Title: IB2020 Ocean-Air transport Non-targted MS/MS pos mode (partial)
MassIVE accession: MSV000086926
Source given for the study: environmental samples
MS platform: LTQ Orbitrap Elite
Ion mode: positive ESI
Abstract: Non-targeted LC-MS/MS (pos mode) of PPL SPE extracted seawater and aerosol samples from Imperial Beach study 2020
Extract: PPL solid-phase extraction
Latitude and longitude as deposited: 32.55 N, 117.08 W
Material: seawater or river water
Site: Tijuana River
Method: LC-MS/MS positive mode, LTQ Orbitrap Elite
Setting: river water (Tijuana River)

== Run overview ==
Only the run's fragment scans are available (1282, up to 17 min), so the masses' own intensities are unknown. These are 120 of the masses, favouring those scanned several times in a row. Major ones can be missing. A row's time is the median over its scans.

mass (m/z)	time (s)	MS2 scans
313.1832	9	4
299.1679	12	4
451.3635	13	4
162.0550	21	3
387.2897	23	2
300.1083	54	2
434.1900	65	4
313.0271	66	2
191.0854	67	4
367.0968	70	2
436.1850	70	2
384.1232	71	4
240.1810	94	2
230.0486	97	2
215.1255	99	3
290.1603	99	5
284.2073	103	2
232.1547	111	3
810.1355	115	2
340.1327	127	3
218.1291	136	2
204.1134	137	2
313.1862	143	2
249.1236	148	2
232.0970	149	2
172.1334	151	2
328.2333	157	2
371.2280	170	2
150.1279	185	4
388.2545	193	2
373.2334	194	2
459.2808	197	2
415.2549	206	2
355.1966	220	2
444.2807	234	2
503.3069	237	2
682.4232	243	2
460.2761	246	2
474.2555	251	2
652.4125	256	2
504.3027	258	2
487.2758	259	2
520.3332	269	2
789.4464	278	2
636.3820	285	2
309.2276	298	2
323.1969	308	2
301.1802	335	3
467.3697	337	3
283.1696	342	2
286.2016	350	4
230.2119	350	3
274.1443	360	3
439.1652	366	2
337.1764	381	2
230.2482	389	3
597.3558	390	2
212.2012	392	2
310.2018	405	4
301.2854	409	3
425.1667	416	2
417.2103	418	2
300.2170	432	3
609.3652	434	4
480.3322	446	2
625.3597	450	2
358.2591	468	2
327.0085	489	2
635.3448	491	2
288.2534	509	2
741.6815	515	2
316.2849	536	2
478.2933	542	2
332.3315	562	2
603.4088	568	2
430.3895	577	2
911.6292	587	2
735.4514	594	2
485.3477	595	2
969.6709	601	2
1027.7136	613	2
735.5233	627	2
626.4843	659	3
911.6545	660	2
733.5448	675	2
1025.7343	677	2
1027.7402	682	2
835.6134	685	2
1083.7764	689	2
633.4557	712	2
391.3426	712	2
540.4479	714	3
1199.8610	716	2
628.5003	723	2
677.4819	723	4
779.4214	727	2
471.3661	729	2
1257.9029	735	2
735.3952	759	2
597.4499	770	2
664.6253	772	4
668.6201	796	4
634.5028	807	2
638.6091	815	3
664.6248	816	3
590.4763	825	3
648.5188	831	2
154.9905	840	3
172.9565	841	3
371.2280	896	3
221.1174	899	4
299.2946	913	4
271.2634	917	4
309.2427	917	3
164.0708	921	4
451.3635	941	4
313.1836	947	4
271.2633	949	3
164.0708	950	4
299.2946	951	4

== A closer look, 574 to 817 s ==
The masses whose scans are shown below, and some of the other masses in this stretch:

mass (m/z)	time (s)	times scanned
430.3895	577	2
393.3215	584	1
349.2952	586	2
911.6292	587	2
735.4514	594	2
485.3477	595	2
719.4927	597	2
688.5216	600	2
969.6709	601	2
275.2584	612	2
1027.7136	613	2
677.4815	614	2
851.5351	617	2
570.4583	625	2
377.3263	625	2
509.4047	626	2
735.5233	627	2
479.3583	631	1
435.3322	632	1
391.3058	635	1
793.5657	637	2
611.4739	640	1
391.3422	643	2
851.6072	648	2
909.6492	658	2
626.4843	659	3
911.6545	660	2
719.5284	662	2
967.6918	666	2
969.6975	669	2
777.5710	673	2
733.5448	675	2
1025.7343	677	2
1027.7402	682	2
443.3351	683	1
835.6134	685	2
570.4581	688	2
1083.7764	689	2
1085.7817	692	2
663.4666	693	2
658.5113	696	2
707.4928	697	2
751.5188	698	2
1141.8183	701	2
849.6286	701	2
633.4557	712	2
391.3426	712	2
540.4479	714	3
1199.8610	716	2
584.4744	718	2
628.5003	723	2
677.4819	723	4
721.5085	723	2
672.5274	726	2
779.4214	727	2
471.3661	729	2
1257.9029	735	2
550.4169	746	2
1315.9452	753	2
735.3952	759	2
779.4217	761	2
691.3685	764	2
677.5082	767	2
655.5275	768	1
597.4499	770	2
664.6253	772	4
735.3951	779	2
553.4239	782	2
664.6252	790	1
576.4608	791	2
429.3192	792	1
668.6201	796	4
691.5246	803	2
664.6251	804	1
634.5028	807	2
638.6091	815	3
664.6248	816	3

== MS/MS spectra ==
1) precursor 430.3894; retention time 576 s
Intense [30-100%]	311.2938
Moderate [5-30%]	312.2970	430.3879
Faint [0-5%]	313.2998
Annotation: Tentatively bis(2-hydroxyethyl)-methyl-(2-octadecanoyloxyethyl)azanium, CCCCCCCCCCCCCCCCCC(=O)OCC[N+](C)(CCO)CCO or a related isomer (C25H52NO4, [M]+). Confidence 0.62.
Peak formulas, by exact mass:
m/z 311.2938 C20H39O2+
m/z 430.3879 C25H52NO4+ precursor

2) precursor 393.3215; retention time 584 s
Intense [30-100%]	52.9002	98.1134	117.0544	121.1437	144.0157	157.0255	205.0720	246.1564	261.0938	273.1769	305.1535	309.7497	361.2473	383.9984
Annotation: Composition C21H45O6+; not identified further. A better scan would help confirm this.

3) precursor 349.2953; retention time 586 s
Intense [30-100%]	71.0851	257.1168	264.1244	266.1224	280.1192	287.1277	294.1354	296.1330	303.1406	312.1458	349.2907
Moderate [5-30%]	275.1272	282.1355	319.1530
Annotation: Best ion formula, uncertain: C19H41O5+. A better scan would help confirm this. Some main peaks are unassigned, so the spectrum may be mixed.

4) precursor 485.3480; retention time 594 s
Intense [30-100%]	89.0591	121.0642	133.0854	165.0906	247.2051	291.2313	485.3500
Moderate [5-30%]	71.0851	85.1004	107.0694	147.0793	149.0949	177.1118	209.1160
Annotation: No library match. Ranked ion formulas (unconfirmed): C27H49O7+, score 0.85. The first would be C27H48O7 as [M+H]+. If C27H49O7+: fragments: 291.2313 C19H31O2+, 247.2051 C17H27O+, 209.1160 C12H17O3+, 165.0906 C10H13O2+, 149.0949 C10H13O+, 147.0793 C10H11O+, 121.0642 C8H9O+, 107.0694 C4H11O3+, 85.1004 C6H13+, 71.0851 C5H11+.

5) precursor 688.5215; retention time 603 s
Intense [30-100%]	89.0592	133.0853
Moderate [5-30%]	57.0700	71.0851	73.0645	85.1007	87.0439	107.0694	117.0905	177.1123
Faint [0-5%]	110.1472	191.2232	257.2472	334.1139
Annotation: Tentatively CCCCCCCCCCCCOCCOCCOCCOCCOCCOCCOCCOCCOCCOCCOCCO or a related isomer (C34H70O12, [M+NH4]+). Confidence 0.56. Likely class: Organooxygen compounds.
Peak formulas, by exact mass:
m/z 57.0700 C4H9+
m/z 71.0851 C5H11+
m/z 73.0645 C4H9O+
m/z 85.1007 C6H13+
m/z 87.0439 C4H7O2+
m/z 89.0592 C4H9O2+
m/z 107.0694 C4H11O3+
m/z 117.0905 C6H13O2+
m/z 133.0853 C6H13O3+
m/z 177.1123 C8H17O4+

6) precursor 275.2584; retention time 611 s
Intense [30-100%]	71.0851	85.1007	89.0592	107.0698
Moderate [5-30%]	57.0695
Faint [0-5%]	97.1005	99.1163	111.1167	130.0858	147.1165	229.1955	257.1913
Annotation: [M+H]+ of C16H34O3; probably 2-(2-dodecoxyethoxy)ethanol, CCCCCCCCCCCCOCCOCCO or a near isomer. Confidence 0.77. Likely class: Organooxygen compounds.
Peak formulas, by exact mass:
m/z 57.0695 C4H9+
m/z 71.0851 C5H11+
m/z 85.1007 C6H13+
m/z 107.0698 C4H11O3+

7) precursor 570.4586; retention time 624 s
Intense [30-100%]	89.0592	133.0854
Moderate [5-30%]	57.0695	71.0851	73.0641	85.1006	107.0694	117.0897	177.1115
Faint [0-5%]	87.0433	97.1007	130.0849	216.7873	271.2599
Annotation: Tentatively CCCCCCCCCCCCCOCCOCCOCCOCCOCCOCCOCCOCCO or a related isomer (C29H60O9, [M+NH4]+). Confidence 0.52. Likely class: Organooxygen compounds.
Possible structures for C29H60O9 [M+NH4]+ (probability):
CCCCCCCCCCCCCOCCOCCOCCOCCOCCOCCOCCOCCO, p=23%
CC(C)CCCCCCCCCCOCCOCCOCCOCCOCCOCCOCCOCCO, p=10%
other, p=67%
Peak formulas, by exact mass:
m/z 57.0695 C4H9+
m/z 71.0851 C5H11+
m/z 73.0641 C4H9O+
m/z 85.1006 C6H13+
m/z 89.0592 C4H9O2+
m/z 107.0694 C4H11O3+
m/z 117.0897 C6H13O2+
m/z 133.0854 C6H13O3+
m/z 177.1115 C8H17O4+

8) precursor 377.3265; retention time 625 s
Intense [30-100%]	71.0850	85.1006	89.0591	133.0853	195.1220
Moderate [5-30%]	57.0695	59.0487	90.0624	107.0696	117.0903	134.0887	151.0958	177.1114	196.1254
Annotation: Tentatively 2-[2-[2-(2-tridecoxyethoxy)ethoxy]ethoxy]ethanol, CCCCCCCCCCCCCOCCOCCOCCOCCO or a related isomer (C21H44O5, [M+H]+). Confidence 0.57. Likely class: Organooxygen compounds.
Peak formulas, by exact mass:
m/z 57.0695 C4H9+
m/z 59.0487 C3H7O+
m/z 71.0850 C5H11+
m/z 85.1006 C6H13+
m/z 107.0696 C4H11O3+
m/z 117.0903 C6H13O2+
m/z 151.0958 C6H15O4+
m/z 195.1220 C8H19O5+

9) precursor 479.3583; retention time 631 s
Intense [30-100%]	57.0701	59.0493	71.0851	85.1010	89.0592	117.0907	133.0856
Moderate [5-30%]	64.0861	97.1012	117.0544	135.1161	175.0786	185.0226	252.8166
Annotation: Best ion formula, uncertain: C25H51O8+. This ion alone may not settle the call. Confidence 0.77.
Peak formulas, by exact mass:
m/z 57.0701 C4H9+
m/z 59.0493 C3H7O+
m/z 71.0851 C5H11+
m/z 85.1010 C6H13+
m/z 89.0592 C4H9O2+
m/z 97.1012 C7H13+
m/z 117.0544 C5H9O3+
m/z 117.0907 C6H13O2+
m/z 133.0856 C6H13O3+
m/z 135.1161 C10H15+

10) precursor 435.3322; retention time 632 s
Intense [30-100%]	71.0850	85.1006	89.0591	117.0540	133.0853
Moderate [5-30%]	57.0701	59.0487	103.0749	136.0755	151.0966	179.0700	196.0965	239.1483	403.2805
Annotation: Tentatively CCCCCCCCCCCCCOC(=O)COCCOCCOCCOCCO or a related isomer (C23H46O7, [M+H]+). Confidence 0.50.
Peak formulas, by exact mass:
m/z 57.0701 C4H9+
m/z 59.0487 C3H7O+
m/z 71.0850 C5H11+
m/z 85.1006 C6H13+
m/z 89.0591 C4H9O2+
m/z 103.0749 C5H11O2+
m/z 117.0540 C5H9O3+
m/z 133.0853 C6H13O3+
m/z 151.0966 C6H15O4+
m/z 179.0700 C10H11O3+
m/z 239.1483 C10H23O6+

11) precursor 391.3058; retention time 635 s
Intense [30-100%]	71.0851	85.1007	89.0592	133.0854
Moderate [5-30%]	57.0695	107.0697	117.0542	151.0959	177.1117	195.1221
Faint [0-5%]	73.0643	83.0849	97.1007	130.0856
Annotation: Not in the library, but it fragments like Laureth-5 (CCCCCCCCCCCCOCCOCCOCCOCCOCCO) offset by -16.0313 = -CH4. Formula C21H42O6, [M+H]+. The scaffold is a hypothesis.
Peak formulas, by exact mass:
m/z 57.0695 C4H9+
m/z 71.0851 C5H11+
m/z 73.0643 C4H9O+
m/z 83.0849 C6H11+
m/z 85.1007 C6H13+
m/z 97.1007 C7H13+
m/z 117.0542 C5H9O3+
m/z 151.0959 C6H15O4+
m/z 195.1221 C8H19O5+

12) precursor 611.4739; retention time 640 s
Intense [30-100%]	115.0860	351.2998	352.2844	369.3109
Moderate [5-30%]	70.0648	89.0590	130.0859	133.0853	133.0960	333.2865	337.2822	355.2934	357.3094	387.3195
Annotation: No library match. No confident formula. By mass alone: 133.0853 C6H13O3+, 130.0859 C6H12NO2+, 115.0860 C5H11N2O+, 89.0590 C4H9O2+, 70.0648 C4H8N+.

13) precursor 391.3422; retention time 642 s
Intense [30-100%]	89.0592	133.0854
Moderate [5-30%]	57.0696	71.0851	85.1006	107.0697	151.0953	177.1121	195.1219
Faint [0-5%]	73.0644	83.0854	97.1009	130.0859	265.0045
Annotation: Tentatively 2-[2-[2-(2-tetradecoxyethoxy)ethoxy]ethoxy]ethanol, CCCCCCCCCCCCCCOCCOCCOCCOCCO or a related isomer (C22H46O5, [M+H]+). Confidence 0.64. Likely class: Organooxygen compounds.
Peak formulas, by exact mass:
m/z 57.0696 C4H9+
m/z 71.0851 C5H11+
m/z 83.0854 C6H11+
m/z 85.1006 C6H13+
m/z 97.1009 C7H13+
m/z 107.0697 C4H11O3+
m/z 151.0953 C6H15O4+
m/z 195.1219 C8H19O5+

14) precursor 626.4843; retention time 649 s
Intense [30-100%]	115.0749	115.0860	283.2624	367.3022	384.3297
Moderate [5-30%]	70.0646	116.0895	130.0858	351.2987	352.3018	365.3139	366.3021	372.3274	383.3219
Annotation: Best ion formula, uncertain: C32H68NO10+.

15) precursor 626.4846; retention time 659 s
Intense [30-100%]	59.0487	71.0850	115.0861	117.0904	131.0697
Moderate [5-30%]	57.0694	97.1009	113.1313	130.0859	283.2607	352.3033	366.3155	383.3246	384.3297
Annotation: Likely formula C32H64O10 ([M+NH4]+, ion C32H68NO10+). Confidence 0.86.
Peak formulas, by exact mass:
m/z 57.0694 C4H9+
m/z 59.0487 C3H7O+
m/z 71.0850 C5H11+
m/z 97.1009 C7H13+
m/z 113.1313 C8H17+
m/z 117.0904 C6H13O2+
m/z 131.0697 C6H11O3+

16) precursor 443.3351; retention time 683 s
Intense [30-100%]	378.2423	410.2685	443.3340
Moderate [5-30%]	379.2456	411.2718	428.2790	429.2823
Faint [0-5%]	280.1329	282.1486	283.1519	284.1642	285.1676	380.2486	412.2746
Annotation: Composition C23H48NaO6+; not identified further. This ion alone may not settle the call. Some main peaks are unassigned, so the spectrum may be mixed.

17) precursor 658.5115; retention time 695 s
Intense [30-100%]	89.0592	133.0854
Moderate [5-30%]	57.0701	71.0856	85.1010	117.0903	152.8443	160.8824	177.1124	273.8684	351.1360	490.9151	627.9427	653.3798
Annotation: Tentatively C13-Alcohol-10-ethoxylate, CCCCCCCCCCCCCOCCOCCOCCOCCOCCOCCOCCOCCOCCOCCO or a related isomer (C33H68O11, [M+NH4]+). Confidence 0.52. Likely class: Organooxygen compounds.
Possible structures for C33H68O11 [M+NH4]+ (probability):
C13-Alcohol-10-ethoxylate, CCCCCCCCCCCCCOCCOCCOCCOCCOCCOCCOCCOCCOCCOCCO, p=42%
CC(C)CCCCCCCCCCOCCOCCOCCOCCOCCOCCOCCOCCOCCOCCO, p=5%
other, p=53%
Peak formulas, by exact mass:
m/z 57.0701 C4H9+
m/z 71.0856 C5H11+
m/z 85.1010 C6H13+
m/z 89.0592 C4H9O2+
m/z 117.0903 C6H13O2+
m/z 133.0854 C6H13O3+

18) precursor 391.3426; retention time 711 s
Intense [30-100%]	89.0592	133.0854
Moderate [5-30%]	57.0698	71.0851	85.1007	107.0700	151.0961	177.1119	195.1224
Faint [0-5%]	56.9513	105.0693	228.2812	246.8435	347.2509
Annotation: Tentatively 2-[2-[2-(2-tetradecoxyethoxy)ethoxy]ethoxy]ethanol, CCCCCCCCCCCCCCOCCOCCOCCOCCO or a related isomer (C22H46O5, [M+H]+). Confidence 0.63. Likely class: Organooxygen compounds.
Peak formulas, by exact mass:
m/z 57.0698 C4H9+
m/z 71.0851 C5H11+
m/z 85.1007 C6H13+
m/z 107.0700 C4H11O3+
m/z 151.0961 C6H15O4+
m/z 195.1224 C8H19O5+

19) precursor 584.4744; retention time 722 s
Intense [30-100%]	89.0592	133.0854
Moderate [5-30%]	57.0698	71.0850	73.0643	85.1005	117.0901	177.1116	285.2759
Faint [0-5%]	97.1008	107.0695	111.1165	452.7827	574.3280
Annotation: Tentatively CCCCCCCCCCCCCCOCCOCCOCCOCCOCCOCCOCCOCCO or a related isomer (C30H62O9, [M+NH4]+). Confidence 0.53.
Possible structures for C30H62O9 [M+NH4]+ (probability):
CCCCCCCCCCCCCCOCCOCCOCCOCCOCCOCCOCCOCCO, p=35%
other, p=65%
Peak formulas, by exact mass:
m/z 57.0698 C4H9+
m/z 71.0850 C5H11+
m/z 73.0643 C4H9O+
m/z 85.1005 C6H13+
m/z 89.0592 C4H9O2+
m/z 97.1008 C7H13+
m/z 111.1165 C8H15+
m/z 117.0901 C6H13O2+
m/z 133.0854 C6H13O3+
m/z 177.1116 C8H17O4+

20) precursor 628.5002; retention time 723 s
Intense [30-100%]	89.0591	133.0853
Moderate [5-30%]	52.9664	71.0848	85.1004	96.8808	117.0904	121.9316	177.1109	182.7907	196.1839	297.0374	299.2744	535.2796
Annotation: Tentatively CCCCCCCCCCCCCCOCCOCCOCCOCCOCCOCCOCCOCCOCCO or a related isomer (C32H66O10, [M+NH4]+). Confidence 0.65. Likely class: Organooxygen compounds.
Peak formulas, by exact mass:
m/z 71.0848 C5H11+
m/z 85.1004 C6H13+
m/z 89.0591 C4H9O2+
m/z 117.0904 C6H13O2+
m/z 133.0853 C6H13O3+
m/z 177.1109 C8H17O4+

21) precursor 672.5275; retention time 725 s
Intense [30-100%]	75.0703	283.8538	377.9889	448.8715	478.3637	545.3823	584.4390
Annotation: Composition C34H74NO11+; not identified further. A better scan would help confirm this.

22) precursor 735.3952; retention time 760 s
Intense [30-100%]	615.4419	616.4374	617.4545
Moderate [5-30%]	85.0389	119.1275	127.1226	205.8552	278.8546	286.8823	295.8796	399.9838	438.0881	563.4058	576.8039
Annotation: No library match. No confident formula. By mass alone: 127.1226 C7H15N2+, 85.0389 C3H5N2O+.

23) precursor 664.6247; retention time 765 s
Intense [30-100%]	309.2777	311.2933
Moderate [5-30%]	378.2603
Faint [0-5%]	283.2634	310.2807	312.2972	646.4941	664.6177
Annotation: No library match. Ranked ion formulas (unconfirmed): C42H82NO4+, score 0.85. If C42H82NO4+: fragment formulas: 311.2933 C20H39O2+, 309.2777 C20H37O2+.

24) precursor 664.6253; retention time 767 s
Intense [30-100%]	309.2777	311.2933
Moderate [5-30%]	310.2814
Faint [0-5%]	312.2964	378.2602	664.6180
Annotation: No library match. Ranked ion formulas (unconfirmed): C42H82NO4+, score 0.58. If C42H82NO4+: fragment formulas: 311.2933 C20H39O2+, 309.2777 C20H37O2+.

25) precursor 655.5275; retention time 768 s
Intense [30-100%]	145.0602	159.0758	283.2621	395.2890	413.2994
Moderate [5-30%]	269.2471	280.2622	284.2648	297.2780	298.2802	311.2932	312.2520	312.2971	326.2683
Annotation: Tentatively CC(C)CCCCCCCCCCCC(=O)OC(CCCCCCCCCCCC(C)C)CC(=O)NCC(=O)NC(CO)C(=O)O or a related isomer (C37H70N2O7, [M+H]+). Confidence 0.52. Likely class: Carboxylic acids and derivatives.
Possible structures for C37H70N2O7 [M+H]+ (probability):
CC(C)CCCCCCCCCCCC(=O)OC(CCCCCCCCCCCC(C)C)CC(=O)NCC(=O)NC(CO)C(=O)O, p=29%
NAGlySer 15:0/17:0, CCCCCCCCCCCCCCC(=O)OC(CCCCCCCC)CCCCCCCC(=O)NCC(=O)NC(CO)C(=O)O, p=6%
other, p=65%
Peak formulas, by exact mass:
m/z 145.0602 C5H9N2O3+
m/z 159.0758 C6H11N2O3+
m/z 269.2471 C17H33O2+
m/z 280.2622 C18H34NO+
m/z 283.2621 C18H35O2+
m/z 297.2780 C19H37O2+
m/z 311.2932 C20H39O2+
m/z 312.2520 C18H34NO3+
m/z 326.2683 C19H36NO3+
m/z 395.2890 C22H39N2O4+
m/z 413.2994 C22H41N2O5+

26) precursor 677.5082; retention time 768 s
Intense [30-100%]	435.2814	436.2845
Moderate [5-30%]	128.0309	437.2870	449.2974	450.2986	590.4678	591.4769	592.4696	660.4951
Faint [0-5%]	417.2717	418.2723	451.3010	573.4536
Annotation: Elutes with scan 25, and the two masses fit one molecule, C37H70N2O7, as [M+H]+ there and [M+Na]+ here. The ion is then C37H70N2NaO7+.

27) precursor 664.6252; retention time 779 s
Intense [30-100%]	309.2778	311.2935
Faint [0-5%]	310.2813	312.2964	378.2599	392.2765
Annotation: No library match. Ranked ion formulas (unconfirmed): C42H82NO4+, score 0.85. If C42H82NO4+: assigned ions: 311.2935 C20H39O2+, 309.2778 C20H37O2+.

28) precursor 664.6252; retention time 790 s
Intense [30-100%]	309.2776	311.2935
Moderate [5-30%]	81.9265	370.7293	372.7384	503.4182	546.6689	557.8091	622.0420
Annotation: Best ion formula, uncertain: C42H82NO4+. Confidence 0.56.
Possible structures for C42H78O4 [M+NH4]+ (probability):
13-[(11Z,14Z)-icosa-11,14-dienoyl]oxydocosanoic acid, CCCCCC=CCC=CCCCCCCCCCC(=O)OC(CCCCCCCCC)CCCCCCCCCCCC(=O)O, p=11%
other, p=89%
Peak formulas, by exact mass:
m/z 309.2776 C20H37O2+
m/z 311.2935 C20H39O2+

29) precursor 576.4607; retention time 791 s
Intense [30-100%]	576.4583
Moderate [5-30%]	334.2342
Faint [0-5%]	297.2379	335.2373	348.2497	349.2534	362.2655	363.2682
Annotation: Likely formula C33H63NO5 ([M+Na]+, ion C33H63NNaO5+). Confidence 0.98. Likely class: Carboxylic acids and derivatives.
Possible structures for C33H63NO5 [M+Na]+ (probability):
Topostin B-553, CCCCCCCCCCCCCC(CC(=O)NCC(=O)O)OC(=O)CCCCCCCCCCCC(C)C, p=29%
NAGly 15:0/16:0, CCCCCCCCCCCCCCC(=O)OC(CCCCCCCC)CCCCCCC(=O)NCC(=O)O, p=26%
CC(C)CCCCCCCCCCCC(=O)OC(CCCCCCCCCCC(C)C)CC(=O)NCC(=O)O, p=8%
CC(C)CCCCCCCCCCCC(CC(=O)NCC(=O)O)OC(=O)CCCCCCCCCCC(C)C, p=5%
other, p=32%
Peak formulas, by exact mass:
m/z 334.2342 C18H33NNaO3+
m/z 348.2497 C19H35NNaO3+
m/z 362.2655 C20H37NNaO3+
m/z 576.4583 C33H63NNaO5+ precursor

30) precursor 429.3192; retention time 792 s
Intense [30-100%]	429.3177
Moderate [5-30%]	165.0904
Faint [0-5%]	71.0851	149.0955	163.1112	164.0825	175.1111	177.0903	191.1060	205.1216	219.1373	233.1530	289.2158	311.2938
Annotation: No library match. Ranked ion formulas (unconfirmed): C22H46NaO6+, score 0.27. By mass alone: 163.1112 C11H15O+, 149.0955 C10H13O+.

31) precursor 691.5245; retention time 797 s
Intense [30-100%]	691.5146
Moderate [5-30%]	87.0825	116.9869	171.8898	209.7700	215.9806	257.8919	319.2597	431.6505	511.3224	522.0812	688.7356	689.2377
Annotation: Composition C38H72N2NaO7+; not identified further. A better scan would help confirm this.

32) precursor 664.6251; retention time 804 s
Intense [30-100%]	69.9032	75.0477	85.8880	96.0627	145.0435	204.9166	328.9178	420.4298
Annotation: Best ion formula, uncertain: C42H82NO4+. A better scan would help confirm this.

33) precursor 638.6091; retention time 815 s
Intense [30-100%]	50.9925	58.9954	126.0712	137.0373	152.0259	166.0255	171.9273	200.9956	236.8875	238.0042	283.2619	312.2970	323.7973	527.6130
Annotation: Best ion formula, uncertain: C40H80NO4+.

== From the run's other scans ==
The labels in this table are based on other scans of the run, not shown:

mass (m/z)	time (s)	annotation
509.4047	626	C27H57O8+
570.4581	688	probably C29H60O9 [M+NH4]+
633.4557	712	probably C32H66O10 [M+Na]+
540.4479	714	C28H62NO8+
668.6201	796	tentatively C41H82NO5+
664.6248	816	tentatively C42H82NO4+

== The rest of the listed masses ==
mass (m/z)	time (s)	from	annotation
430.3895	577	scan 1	tentatively bis(2-hydroxyethyl)-methyl-(2-octadecanoyloxyethyl)azanium or an isomer, C25H52NO4 [M]+, usually a lab contaminant
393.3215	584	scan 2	probably C21H45O6+
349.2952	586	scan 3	tentatively C19H41O5+ (the spectrum may be mixed)
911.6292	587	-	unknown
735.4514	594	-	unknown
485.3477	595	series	probably a PEG-type polymer or detergent, one of a series with steps of C2H4O
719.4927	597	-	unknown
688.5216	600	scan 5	tentatively CCCCCCCCCCCCOCCOCCOCCOCCOCCOCCOCCOCCOCCOCCOCCO or an isomer, C34H70O12 [M+NH4]+, usually a lab contaminant
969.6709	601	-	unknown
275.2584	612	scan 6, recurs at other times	likely 2-(2-dodecoxyethoxy)ethanol or an isomer, C16H34O3 [M+H]+, usually a lab contaminant (perhaps background, or a peak's tail)
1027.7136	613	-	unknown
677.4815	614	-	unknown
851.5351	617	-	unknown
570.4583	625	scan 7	tentatively CCCCCCCCCCCCCOCCOCCOCCOCCOCCOCCOCCOCCO or an isomer, C29H60O9 [M+NH4]+, usually a lab contaminant
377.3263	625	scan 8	tentatively 2-[2-[2-(2-tridecoxyethoxy)ethoxy]ethoxy]ethanol or an isomer, C21H44O5 [M+H]+, usually a lab contaminant
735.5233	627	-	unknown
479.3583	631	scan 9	tentatively C25H51O8+
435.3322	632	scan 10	tentatively CCCCCCCCCCCCCOC(=O)COCCOCCOCCOCCO or an isomer, C23H46O7 [M+H]+, usually a lab contaminant
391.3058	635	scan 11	probably C21H42O6 [M+H]+
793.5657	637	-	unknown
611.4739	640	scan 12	unknown
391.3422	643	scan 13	tentatively 2-[2-[2-(2-tetradecoxyethoxy)ethoxy]ethoxy]ethanol or an isomer, C22H46O5 [M+H]+, usually a lab contaminant
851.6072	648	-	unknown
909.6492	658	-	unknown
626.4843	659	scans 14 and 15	probably C32H64O10 [M+NH4]+
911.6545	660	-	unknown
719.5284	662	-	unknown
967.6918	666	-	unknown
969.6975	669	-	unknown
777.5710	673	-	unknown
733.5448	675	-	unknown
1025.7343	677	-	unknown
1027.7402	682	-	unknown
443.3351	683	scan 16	probably C23H48NaO6+ (the spectrum may be mixed)
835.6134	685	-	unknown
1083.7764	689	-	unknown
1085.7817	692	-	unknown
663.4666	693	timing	probably [M+Na]+ of the molecule that gives 658.5113 (tentatively C13-Alcohol-10-ethoxylate or an isomer), usually a lab contaminant
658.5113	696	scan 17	tentatively C13-Alcohol-10-ethoxylate or an isomer, C33H68O11 [M+NH4]+, usually a lab contaminant
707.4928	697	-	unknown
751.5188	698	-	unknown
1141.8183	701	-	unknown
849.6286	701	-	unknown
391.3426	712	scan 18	tentatively 2-[2-[2-(2-tetradecoxyethoxy)ethoxy]ethoxy]ethanol or an isomer, C22H46O5 [M+H]+, usually a lab contaminant
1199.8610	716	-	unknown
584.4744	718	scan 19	tentatively CCCCCCCCCCCCCCOCCOCCOCCOCCOCCOCCOCCOCCO or an isomer, C30H62O9 [M+NH4]+, usually a lab contaminant
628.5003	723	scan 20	tentatively CCCCCCCCCCCCCCOCCOCCOCCOCCOCCOCCOCCOCCOCCO or an isomer, C32H66O10 [M+NH4]+, usually a lab contaminant
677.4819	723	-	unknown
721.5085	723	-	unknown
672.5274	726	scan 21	probably C34H74NO11+
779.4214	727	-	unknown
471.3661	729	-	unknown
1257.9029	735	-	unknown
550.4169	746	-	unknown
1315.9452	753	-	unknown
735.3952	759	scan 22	unknown
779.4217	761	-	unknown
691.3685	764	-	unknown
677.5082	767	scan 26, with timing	probably [M+Na]+ of the molecule that gives 655.5275 (C37H70N2O7)
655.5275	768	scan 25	tentatively CC(C)CCCCCCCCCCCC(=O)OC(CCCCCCCCCCCC(C)C)CC(=O)NCC(=O)NC(CO)C(=O)O or an isomer, C37H70N2O7 [M+H]+
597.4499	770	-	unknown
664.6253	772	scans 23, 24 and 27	unknown
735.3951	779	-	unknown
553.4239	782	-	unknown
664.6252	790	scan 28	tentatively C42H82NO4+
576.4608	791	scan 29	probably C33H63NO5 [M+Na]+
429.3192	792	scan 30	unknown
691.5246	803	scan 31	probably C38H72N2NaO7+
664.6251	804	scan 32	tentatively C42H82NO4+
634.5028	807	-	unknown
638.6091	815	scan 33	tentatively C40H80NO4+

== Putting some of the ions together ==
- At 696 s, 2 masses probably come from one molecule, tentatively C13-Alcohol-10-ethoxylate or an isomer (C33H68O11), usually a lab contaminant: 658.5113 [M+NH4]+ and 663.4666 [M+Na]+.
- At 768 s, 2 masses probably come from one molecule, tentatively CC(C)CCCCCCCCCCCC(=O)OC(CCCCCCCCCCCC(C)C)CC(=O)NCC(=O)NC(CO)C(=O)O or an isomer (C37H70N2O7): 655.5275 [M+H]+ and 677.5082 [M+Na]+.